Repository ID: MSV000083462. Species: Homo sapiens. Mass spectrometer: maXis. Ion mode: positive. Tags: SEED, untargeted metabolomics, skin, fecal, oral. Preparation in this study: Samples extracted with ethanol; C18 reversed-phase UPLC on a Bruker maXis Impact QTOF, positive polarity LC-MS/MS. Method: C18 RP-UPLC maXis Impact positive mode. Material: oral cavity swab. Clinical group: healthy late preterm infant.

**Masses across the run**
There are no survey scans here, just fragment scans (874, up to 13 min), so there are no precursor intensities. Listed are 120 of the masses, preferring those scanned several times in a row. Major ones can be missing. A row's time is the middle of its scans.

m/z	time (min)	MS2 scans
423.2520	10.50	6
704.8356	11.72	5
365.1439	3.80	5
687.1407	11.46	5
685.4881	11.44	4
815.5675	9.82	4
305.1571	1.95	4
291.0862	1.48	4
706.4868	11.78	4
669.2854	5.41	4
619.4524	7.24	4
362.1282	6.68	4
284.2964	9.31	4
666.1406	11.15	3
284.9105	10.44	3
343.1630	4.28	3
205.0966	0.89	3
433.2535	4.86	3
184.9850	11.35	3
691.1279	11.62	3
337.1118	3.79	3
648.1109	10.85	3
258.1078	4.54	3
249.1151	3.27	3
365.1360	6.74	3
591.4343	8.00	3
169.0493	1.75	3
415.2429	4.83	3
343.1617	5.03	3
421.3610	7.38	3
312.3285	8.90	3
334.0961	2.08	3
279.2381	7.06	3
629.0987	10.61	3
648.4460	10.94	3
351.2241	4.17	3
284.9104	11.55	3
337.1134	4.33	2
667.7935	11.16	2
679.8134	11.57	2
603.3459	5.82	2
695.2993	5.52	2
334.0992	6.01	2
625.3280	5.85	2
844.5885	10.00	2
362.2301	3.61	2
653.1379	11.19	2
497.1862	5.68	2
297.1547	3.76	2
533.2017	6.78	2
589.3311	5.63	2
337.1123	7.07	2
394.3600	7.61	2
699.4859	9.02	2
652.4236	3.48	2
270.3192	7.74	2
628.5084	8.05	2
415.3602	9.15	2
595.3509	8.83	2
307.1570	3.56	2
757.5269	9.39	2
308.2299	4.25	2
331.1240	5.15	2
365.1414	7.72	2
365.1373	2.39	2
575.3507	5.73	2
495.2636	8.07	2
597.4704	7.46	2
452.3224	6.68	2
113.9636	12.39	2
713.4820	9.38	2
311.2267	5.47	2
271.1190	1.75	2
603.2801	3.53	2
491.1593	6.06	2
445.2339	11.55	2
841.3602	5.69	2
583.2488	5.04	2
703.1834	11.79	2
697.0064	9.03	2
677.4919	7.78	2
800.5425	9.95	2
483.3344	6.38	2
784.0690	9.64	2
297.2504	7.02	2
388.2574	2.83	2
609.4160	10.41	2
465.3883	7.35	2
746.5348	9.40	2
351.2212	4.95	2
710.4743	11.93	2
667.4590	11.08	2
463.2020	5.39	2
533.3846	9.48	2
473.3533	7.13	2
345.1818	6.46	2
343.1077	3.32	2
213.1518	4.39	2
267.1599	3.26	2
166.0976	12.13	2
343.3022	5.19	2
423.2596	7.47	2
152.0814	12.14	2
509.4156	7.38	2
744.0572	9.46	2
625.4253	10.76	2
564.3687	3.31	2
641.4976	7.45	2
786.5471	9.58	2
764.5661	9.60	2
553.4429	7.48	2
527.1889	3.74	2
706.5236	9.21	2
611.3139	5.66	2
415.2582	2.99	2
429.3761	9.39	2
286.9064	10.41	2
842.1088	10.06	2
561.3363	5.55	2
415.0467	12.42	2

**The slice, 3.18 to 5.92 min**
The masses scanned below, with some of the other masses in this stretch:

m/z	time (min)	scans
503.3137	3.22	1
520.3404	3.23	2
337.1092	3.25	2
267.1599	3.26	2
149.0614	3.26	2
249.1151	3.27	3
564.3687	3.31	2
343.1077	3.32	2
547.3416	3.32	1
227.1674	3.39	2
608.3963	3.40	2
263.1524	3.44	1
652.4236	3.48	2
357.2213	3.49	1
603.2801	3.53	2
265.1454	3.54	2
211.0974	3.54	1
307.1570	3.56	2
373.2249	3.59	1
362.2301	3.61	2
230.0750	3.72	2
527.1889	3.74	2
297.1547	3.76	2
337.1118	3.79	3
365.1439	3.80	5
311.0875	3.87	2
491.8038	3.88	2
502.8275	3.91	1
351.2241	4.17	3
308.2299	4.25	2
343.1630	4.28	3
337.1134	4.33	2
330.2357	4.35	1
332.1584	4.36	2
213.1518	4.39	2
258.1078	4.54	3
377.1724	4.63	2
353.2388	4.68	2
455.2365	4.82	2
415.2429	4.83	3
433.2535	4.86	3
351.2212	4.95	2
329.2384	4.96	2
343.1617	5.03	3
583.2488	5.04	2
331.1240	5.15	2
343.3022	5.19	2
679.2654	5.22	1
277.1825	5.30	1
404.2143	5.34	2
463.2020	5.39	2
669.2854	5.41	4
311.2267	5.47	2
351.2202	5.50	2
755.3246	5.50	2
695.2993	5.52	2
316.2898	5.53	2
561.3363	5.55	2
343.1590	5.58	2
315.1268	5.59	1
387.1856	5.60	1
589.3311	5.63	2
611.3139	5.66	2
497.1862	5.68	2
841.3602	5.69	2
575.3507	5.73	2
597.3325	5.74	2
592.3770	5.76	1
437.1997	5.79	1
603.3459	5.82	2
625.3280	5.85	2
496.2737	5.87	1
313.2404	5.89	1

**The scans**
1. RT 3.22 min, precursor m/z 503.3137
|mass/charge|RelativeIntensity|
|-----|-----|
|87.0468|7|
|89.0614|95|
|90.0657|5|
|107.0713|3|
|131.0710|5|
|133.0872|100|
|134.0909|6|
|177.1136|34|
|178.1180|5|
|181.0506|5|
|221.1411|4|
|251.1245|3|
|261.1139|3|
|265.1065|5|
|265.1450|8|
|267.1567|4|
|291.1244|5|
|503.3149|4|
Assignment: [M+H]+ of C22H46O12: undecaethylene glycol, OCCOCCOCCOCCOCCOCCOCCOCCOCCOCCOCCO. Confidence 0.95. Class: Organooxygen compounds.
Annotated peaks:
- 89.0614 = C4H9O2+ (piece *CCOCCO)
- 131.0710 = C6H11O3+
- 133.0872 = C6H13O3+ (piece *CCOCCOCCO)
- 177.1136 = C8H17O4+ (piece *CCOCCOCCOCCO)
- 181.0506 = C9H9O4+
- 265.1065 = C14H17O5+
- 265.1450 = C15H21O4+
Structure candidates for C22H46O12 [M+H]+, most likely first:
- undecaethylene glycol, OCCOCCOCCOCCOCCOCCOCCOCCOCCOCCOCCO, p=95%
- none of these, p=5%

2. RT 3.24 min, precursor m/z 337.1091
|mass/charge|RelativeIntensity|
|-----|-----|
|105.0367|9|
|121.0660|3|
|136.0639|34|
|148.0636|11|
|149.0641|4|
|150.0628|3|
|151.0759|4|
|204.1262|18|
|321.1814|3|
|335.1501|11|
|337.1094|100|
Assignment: Best ion formula, uncertain: C18H18NaO5+. A better scan would help confirm this.

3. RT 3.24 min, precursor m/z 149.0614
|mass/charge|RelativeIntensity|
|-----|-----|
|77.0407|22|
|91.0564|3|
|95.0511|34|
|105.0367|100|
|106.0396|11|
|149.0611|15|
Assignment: Best ion formula, uncertain: C9H9O2+. A better scan would help confirm this. Much of the strong signal is not assigned to this ion.

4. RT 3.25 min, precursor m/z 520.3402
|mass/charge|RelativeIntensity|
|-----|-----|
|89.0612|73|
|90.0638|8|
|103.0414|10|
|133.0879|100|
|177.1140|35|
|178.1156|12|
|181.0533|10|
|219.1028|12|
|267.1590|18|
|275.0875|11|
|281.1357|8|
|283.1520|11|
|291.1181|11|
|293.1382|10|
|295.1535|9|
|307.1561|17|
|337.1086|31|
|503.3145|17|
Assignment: Elutes with scan 1, and together they fit one molecule, C22H46O12, as [M+H]+ there and [M+NH4]+ here. Tentatively undecaethylene glycol, OCCOCCOCCOCCOCCOCCOCCOCCOCCOCCOCCO (C22H46O12, [M+NH4]+). A better scan would help confirm this. Confidence 0.62.
Annotated peaks:
- 89.0612 = C4H9O2+
- 133.0879 = C6H13O3+
- 177.1140 = C8H17O4+
- 219.1028 = C13H15O3+
- 267.1590 = C15H23O4+
- 283.1520 = C15H23O5+
Structure candidates for C22H46O12 [M+NH4]+, most likely first:
- undecaethylene glycol, OCCOCCOCCOCCOCCOCCOCCOCCOCCOCCOCCO, p=62%
- none of these, p=38%

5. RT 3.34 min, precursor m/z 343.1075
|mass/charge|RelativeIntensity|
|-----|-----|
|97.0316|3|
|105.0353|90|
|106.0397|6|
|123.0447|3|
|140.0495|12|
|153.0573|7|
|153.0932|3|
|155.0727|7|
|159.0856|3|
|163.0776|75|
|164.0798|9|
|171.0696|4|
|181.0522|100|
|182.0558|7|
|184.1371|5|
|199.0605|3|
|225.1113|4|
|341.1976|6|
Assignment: Ion formula C15H19O9+; adduct and structure open. Much of the strong signal is not assigned to this ion.

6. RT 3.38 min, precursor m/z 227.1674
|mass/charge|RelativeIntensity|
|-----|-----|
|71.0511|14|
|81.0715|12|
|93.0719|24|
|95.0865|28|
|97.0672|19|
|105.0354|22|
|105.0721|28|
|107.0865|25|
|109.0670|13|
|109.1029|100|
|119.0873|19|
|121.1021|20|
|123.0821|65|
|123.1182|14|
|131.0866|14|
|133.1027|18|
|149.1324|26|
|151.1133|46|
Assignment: Ion C13H23O3+, likely [M+H]+ of C13H22O3; structure open. Confidence 0.79.
Annotated peaks:
- 71.0511 = C4H7O+
- 81.0715 = C6H9+
- 95.0865 = C7H11+
- 105.0354 = C7H5O+
- 107.0865 = C8H11+
- 109.1029 = C8H13+
- 119.0873 = C9H11+
- 121.1021 = C9H13+
- 123.0821 = C8H11O+
- 123.1182 = C9H15+
- 131.0866 = C10H11+
- 133.1027 = C10H13+
- 149.1324 = C11H17+
- 151.1133 = C10H15O+

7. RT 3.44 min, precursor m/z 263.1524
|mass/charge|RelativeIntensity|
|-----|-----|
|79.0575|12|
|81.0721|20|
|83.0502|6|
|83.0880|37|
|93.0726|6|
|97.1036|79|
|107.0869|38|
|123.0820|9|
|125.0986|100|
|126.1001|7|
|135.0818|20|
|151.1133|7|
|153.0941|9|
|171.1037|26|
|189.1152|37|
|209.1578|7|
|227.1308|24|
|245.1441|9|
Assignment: Best ion formula, uncertain: C12H23O6+. A better scan would help confirm this. Much of the strong signal is not assigned to this ion.

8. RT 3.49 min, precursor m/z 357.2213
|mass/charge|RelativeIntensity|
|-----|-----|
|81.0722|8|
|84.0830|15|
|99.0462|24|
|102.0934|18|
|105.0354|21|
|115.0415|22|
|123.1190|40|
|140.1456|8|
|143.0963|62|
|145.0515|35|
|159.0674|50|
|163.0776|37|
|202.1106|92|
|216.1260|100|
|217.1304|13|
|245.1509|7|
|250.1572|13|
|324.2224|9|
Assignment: Reads as magnesium adduct ion (MgC17H34N2O2Cl+). Confidence 0.51.

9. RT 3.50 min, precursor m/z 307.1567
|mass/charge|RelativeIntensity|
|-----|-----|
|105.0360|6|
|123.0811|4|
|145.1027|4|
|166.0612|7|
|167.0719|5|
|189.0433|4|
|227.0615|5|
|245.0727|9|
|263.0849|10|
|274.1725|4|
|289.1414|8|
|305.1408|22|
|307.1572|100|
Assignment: Best ion formula, uncertain: C17H23O5+. A better scan would help confirm this.

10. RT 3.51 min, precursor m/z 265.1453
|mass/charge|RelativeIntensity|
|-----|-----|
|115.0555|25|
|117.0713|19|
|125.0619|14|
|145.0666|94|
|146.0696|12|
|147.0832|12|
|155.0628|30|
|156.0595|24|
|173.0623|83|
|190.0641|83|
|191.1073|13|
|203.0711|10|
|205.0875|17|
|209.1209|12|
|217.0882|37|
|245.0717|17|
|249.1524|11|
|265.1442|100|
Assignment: Best ion formula, uncertain: C15H21O4+. A better scan would help confirm this. Confidence 0.71.
Annotated peaks:
- 115.0555 = C9H7+
- 117.0713 = C9H9+
- 145.0666 = C10H9O+
- 191.1073 = C12H15O2+
- 203.0711 = C12H11O3+
- 205.0875 = C12H13O3+
- 217.0882 = C13H13O3+
- 265.1442 = precursor

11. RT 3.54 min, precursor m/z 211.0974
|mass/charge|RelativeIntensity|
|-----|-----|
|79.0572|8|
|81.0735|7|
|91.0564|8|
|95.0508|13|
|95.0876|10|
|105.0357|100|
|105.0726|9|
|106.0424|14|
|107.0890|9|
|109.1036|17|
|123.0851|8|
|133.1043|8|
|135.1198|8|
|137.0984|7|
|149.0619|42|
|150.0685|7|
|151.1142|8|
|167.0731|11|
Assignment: Ion C11H15O4+, likely [M+H]+ of C11H14O4; structure open. Much of the strong signal is not assigned to this ion.

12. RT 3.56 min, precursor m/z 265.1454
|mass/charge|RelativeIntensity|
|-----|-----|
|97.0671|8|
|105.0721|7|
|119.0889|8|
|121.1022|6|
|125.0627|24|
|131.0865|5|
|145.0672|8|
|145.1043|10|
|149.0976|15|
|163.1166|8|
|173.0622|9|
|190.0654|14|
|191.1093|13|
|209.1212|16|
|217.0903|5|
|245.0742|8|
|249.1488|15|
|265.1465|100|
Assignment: Best ion formula, uncertain: C15H21O4+. A better scan would help confirm this.

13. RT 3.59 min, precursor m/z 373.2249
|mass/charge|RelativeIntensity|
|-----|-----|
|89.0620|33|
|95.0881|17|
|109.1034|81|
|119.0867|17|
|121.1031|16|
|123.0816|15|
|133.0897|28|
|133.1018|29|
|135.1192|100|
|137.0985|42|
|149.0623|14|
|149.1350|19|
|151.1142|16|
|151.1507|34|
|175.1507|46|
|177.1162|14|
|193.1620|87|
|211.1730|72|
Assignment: Best ion formula, uncertain: C19H33O7+. A better scan would help confirm this. Much of the strong signal is not assigned to this ion.

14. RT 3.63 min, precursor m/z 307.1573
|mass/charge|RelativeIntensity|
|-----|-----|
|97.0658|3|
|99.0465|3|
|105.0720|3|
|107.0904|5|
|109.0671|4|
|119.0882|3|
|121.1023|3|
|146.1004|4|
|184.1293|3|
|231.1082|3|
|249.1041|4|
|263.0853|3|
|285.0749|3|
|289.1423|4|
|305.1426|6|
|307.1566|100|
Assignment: Best ion formula, uncertain: C17H23O5+. A better scan would help confirm this.

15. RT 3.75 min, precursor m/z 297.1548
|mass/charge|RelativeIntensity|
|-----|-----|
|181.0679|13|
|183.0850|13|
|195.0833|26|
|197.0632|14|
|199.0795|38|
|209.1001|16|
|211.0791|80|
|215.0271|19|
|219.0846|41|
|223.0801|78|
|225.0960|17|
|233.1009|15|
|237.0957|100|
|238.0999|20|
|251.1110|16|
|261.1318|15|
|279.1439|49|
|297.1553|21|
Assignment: Likely metal adduct ion. Confidence 0.77.

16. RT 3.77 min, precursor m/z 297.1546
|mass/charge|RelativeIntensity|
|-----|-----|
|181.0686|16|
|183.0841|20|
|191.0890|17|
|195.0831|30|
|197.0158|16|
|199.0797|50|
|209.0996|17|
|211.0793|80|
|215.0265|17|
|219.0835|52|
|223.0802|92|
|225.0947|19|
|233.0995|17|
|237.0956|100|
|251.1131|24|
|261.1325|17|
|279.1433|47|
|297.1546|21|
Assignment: Likely metal adduct ion. Confidence 0.77.

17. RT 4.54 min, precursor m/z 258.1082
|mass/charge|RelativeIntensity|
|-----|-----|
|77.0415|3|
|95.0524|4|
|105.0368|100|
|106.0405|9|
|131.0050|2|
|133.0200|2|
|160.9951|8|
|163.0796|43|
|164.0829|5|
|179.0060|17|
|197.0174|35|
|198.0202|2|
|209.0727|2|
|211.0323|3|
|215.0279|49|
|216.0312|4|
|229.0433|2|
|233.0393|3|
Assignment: Reads as calcium adduct ion (CaC10H20NO4+). Confidence 0.52.

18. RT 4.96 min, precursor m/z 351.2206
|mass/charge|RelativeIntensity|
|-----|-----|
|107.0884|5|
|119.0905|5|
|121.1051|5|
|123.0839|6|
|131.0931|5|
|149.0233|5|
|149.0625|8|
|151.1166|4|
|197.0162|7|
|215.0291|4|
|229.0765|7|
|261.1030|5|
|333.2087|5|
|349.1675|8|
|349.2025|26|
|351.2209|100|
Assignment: Best ion formula, uncertain: C20H31O5+. A better scan would help confirm this.

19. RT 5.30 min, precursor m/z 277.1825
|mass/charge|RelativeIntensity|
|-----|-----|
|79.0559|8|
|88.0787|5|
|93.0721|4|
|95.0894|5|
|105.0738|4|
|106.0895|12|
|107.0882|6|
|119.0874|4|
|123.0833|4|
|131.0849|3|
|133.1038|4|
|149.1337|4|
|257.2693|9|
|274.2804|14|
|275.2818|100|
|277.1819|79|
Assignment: Best ion formula, uncertain: C17H25O3+. A better scan would help confirm this. Much of the strong signal is not assigned to this ion.

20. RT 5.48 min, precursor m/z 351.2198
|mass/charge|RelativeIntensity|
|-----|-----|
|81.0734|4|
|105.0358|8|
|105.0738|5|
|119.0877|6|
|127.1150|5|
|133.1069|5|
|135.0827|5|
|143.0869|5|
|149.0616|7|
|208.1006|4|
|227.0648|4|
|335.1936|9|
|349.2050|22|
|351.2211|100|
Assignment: Best ion formula, uncertain: C20H31O5+. A better scan would help confirm this.

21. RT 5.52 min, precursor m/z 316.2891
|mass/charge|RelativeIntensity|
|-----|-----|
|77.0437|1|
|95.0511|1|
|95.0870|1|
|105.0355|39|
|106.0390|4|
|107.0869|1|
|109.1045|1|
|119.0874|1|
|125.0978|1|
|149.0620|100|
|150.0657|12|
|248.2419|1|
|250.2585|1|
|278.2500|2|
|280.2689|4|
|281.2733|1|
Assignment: Best ion formula, uncertain: C18H38NO3+. Much of the strong signal is not assigned to this ion.

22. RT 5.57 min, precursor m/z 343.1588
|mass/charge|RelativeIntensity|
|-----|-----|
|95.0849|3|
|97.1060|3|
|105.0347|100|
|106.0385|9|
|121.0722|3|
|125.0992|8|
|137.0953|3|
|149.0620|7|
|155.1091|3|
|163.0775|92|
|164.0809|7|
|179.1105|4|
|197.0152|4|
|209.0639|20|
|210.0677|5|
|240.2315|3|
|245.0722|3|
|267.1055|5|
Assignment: Tentatively Di(propylene glycol) dibenzoate, CC(COCC(C)OC(=O)c1ccccc1)OC(=O)c1ccccc1 (C20H22O5, [M+H]+). Confidence 0.58. Class: Benzene and substituted derivatives.
Annotated peaks:
- 105.0347 = C7H5O+
- 163.0775 = C10H11O2+
Structure candidates for C20H22O5 [M+H]+, most likely first:
- Di(propylene glycol) dibenzoate, CC(COCC(C)OC(=O)c1ccccc1)OC(=O)c1ccccc1, p=58%
- 2-(2-benzoyloxypropoxy)propyl benzoate, CC(COC(=O)c1ccccc1)OCC(C)OC(=O)c1ccccc1, p=11%
- 3-(3-benzoyloxypropoxy)propyl benzoate, O=C(OCCCOCCCOC(=O)c1ccccc1)c1ccccc1, p=10%
- 2-(1-benzoyloxypropan-2-yloxy)propyl benzoate, CC(COC(=O)c1ccccc1)OC(C)COC(=O)c1ccccc1, p=9%
- none of these, p=12%

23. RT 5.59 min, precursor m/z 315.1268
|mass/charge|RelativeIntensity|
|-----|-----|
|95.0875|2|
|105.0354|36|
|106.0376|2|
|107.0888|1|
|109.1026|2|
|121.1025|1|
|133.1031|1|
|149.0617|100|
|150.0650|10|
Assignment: Tentatively Diethylene glycol dibenzoate, O=C(OCCOCCOC(=O)c1ccccc1)c1ccccc1 (C18H18O5, [M+H]+). Confidence 0.56.
Annotated peaks:
- 105.0354 = C7H5O+
- 149.0617 = C9H9O2+
Structure candidates for C18H18O5 [M+H]+, most likely first:
- Diethylene glycol dibenzoate, O=C(OCCOCCOC(=O)c1ccccc1)c1ccccc1, p=56%
- none of these, p=44%

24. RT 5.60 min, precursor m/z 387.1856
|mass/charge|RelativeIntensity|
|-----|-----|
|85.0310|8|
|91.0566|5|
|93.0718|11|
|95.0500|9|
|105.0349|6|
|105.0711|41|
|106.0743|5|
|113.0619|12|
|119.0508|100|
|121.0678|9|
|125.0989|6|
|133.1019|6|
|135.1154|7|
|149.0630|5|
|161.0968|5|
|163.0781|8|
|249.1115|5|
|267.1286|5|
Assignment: Ion C22H27O6+, likely [M+H]+ of C22H26O6; structure open. A better scan would help confirm this. Confidence 0.73.
Annotated peaks:
- 93.0718 = C7H9+
- 95.0500 = C6H7O+
- 105.0349 = C7H5O+
- 105.0711 = C8H9+
- 119.0508 = C8H7O+
- 133.1019 = C10H13+
- 135.1154 = C10H15+
- 161.0968 = C11H13O+
- 249.1115 = C14H17O4+
Structure candidates for C22H26O6 [M+H]+, most likely first:
- Cc1ccc(C2OC3COC(c4ccc(C)cc4)OC3C(C(O)CO)O2)cc1, p=37%
- Cc1ccc(C2OCC(C3OC(c4ccc(C)cc4)OC3C(O)CO)O2)cc1, p=4%
- Cc1ccc(C2OCC(C(O)C(O)C3COC(c4ccc(C)cc4)O3)O2)cc1, p=3%
- none of these, p=56%

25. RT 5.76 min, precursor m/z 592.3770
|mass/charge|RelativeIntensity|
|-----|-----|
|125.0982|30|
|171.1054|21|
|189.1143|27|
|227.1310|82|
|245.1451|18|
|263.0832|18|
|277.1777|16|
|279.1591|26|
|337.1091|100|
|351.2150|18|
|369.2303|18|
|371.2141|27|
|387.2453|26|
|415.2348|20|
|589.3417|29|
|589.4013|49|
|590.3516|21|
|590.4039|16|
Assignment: Best ion formula, uncertain: C29H54NO11+. A better scan would help confirm this. Confidence 0.74.
Annotated peaks:
- 125.0982 = C8H13O+
- 263.0832 = C21H11+
- 277.1777 = C17H25O3+
- 279.1591 = C16H23O4+
- 369.2303 = C20H33O6+
- 415.2348 = C21H35O8+

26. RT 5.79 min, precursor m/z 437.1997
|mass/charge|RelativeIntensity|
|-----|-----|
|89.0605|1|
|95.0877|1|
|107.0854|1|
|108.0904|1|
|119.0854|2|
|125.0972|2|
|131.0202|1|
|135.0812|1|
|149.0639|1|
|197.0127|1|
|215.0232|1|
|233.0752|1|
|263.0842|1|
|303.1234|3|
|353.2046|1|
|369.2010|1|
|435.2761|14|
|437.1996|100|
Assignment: Best ion formula, uncertain: C24H30NaO6+. A better scan would help confirm this.

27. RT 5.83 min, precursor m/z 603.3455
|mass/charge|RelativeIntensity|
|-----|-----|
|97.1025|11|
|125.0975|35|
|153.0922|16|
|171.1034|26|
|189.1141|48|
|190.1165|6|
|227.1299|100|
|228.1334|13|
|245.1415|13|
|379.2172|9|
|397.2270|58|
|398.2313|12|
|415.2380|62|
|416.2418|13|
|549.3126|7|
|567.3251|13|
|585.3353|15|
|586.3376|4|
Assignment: Best ion formula, uncertain: C30H51O12+.
Annotated peaks:
- 97.1025 = C7H13+
- 125.0975 = C8H13O+
- 153.0922 = C9H13O2+
- 171.1034 = C9H15O3+
- 189.1141 = C9H17O4+
- 227.1299 = C12H19O4+
- 245.1415 = C12H21O5+
- 397.2270 = C21H33O7+
- 415.2380 = C21H35O8+
- 549.3126 = C30H45O9+

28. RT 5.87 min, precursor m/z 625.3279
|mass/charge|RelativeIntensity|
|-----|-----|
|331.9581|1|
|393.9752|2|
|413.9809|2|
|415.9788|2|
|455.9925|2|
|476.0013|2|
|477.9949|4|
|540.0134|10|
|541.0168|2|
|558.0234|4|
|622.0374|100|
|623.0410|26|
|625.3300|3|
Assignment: Best ion formula, uncertain: C30H50NaO12+. A better scan would help confirm this. Much of the strong signal is not assigned to this ion.

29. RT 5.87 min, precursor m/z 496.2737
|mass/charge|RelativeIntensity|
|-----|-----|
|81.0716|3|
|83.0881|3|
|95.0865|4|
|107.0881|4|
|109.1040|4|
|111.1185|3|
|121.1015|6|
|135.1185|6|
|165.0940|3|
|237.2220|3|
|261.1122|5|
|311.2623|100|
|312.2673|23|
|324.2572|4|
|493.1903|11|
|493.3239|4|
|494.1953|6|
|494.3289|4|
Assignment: Ion formula C22H43NO9P+; adduct and structure open.

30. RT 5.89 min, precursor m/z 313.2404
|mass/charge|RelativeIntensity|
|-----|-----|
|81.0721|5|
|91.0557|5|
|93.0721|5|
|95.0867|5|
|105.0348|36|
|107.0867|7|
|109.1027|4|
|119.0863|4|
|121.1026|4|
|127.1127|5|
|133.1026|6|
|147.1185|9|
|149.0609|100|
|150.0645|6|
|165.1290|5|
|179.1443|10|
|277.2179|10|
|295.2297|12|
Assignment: Best ion formula, uncertain: C18H33O4+. A better scan would help confirm this. Confidence 0.87.
Annotated peaks:
- 91.0557 = C7H7+
- 95.0867 = C7H11+
- 105.0348 = C7H5O+
- 107.0867 = C8H11+
- 109.1027 = C8H13+
- 119.0863 = C9H11+
- 121.1026 = C9H13+
- 127.1127 = C8H15O+
- 133.1026 = C10H13+
- 147.1185 = C11H15+
- 149.0609 = C9H9O2+
- 165.1290 = C11H17O+
- 179.1443 = C12H19O+
- 277.2179 = C18H29O2+
- 295.2297 = C18H31O3+

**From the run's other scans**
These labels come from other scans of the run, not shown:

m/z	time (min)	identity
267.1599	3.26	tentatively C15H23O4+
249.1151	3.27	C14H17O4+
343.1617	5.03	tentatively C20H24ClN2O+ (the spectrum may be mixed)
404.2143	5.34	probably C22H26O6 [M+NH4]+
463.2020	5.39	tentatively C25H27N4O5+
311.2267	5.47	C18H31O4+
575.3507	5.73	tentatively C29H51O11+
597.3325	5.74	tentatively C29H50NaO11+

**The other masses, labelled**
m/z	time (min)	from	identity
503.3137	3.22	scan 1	undecaethylene glycol, C22H46O12 [M+H]+, usually a lab contaminant
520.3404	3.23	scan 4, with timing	probably [M+NH4]+ of the molecule that gives 503.3137 (undecaethylene glycol), usually a lab contaminant
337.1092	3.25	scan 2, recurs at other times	tentatively C18H18NaO5+ (perhaps background, or a peak's tail)
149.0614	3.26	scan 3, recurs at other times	tentatively C9H9O2+ (the spectrum may be mixed) (perhaps background, or a peak's tail)
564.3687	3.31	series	likely a PEG-type polymer or detergent, one of a series 44.026 Da apart in neutral mass
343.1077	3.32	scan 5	probably C15H19O9+ (the spectrum may be mixed)
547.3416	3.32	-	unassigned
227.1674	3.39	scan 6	probably C13H22O3 [M+H]+
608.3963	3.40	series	likely a PEG-type polymer or detergent, one of a series 44.026 Da apart in neutral mass
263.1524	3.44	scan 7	tentatively C12H23O6+ (the spectrum may be mixed)
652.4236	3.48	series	likely a PEG-type polymer or detergent, one of a series 44.026 Da apart in neutral mass
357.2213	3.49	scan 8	probably a magnesium adduct ion
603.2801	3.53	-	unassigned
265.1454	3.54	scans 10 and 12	tentatively C15H21O4+
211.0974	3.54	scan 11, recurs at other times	probably C11H14O4 [M+H]+ (the spectrum may be mixed) (perhaps background, or a peak's tail)
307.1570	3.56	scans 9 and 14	tentatively C17H23O5+
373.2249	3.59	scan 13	tentatively C19H33O7+ (the spectrum may be mixed)
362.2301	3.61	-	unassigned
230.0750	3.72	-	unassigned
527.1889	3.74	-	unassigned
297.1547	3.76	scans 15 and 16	probably a metal adduct ion
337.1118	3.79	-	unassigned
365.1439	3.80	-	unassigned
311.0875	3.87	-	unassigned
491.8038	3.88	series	likely a PEG-type polymer or detergent, one of a series 44.026 Da apart in neutral mass
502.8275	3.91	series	likely a PEG-type polymer or detergent, one of a series 44.026 Da apart in neutral mass
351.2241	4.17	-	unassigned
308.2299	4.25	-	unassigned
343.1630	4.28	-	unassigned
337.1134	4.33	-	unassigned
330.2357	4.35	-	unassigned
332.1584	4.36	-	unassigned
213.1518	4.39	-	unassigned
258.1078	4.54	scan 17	probably a calcium adduct ion
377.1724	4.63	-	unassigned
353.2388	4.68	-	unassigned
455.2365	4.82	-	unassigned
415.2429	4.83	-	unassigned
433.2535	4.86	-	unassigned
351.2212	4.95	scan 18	tentatively C20H31O5+
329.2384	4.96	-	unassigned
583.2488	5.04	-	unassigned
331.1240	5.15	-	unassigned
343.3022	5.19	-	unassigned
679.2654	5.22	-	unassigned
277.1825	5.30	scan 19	tentatively C17H25O3+ (the spectrum may be mixed)
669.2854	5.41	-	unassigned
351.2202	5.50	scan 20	tentatively C20H31O5+
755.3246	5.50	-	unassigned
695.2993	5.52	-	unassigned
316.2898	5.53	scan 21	tentatively C18H38NO3+ (the spectrum may be mixed)
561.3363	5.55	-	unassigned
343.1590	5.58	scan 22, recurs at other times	tentatively Di(propylene glycol) dibenzoate, C20H22O5 [M+H]+, usually a lab contaminant (perhaps background, or a peak's tail)
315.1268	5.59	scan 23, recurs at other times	tentatively Diethylene glycol dibenzoate, C18H18O5 [M+H]+, usually a lab contaminant (perhaps background, or a peak's tail)
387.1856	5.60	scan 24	probably C22H26O6 [M+H]+
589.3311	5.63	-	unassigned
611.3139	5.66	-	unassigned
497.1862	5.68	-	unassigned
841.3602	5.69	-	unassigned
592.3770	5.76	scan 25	tentatively C29H54NO11+
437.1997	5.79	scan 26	tentatively C24H30NaO6+
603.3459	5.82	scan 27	tentatively C30H51O12+
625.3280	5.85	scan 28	tentatively C30H50NaO12+ (the spectrum may be mixed)
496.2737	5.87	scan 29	probably C22H43NO9P+
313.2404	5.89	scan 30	tentatively C18H33O4+

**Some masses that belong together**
- At 3.22 min, 2 masses probably come from one molecule, undecaethylene glycol (C22H46O12), usually a lab contaminant: 503.3137 [M+H]+ and 520.3404 [M+NH4]+.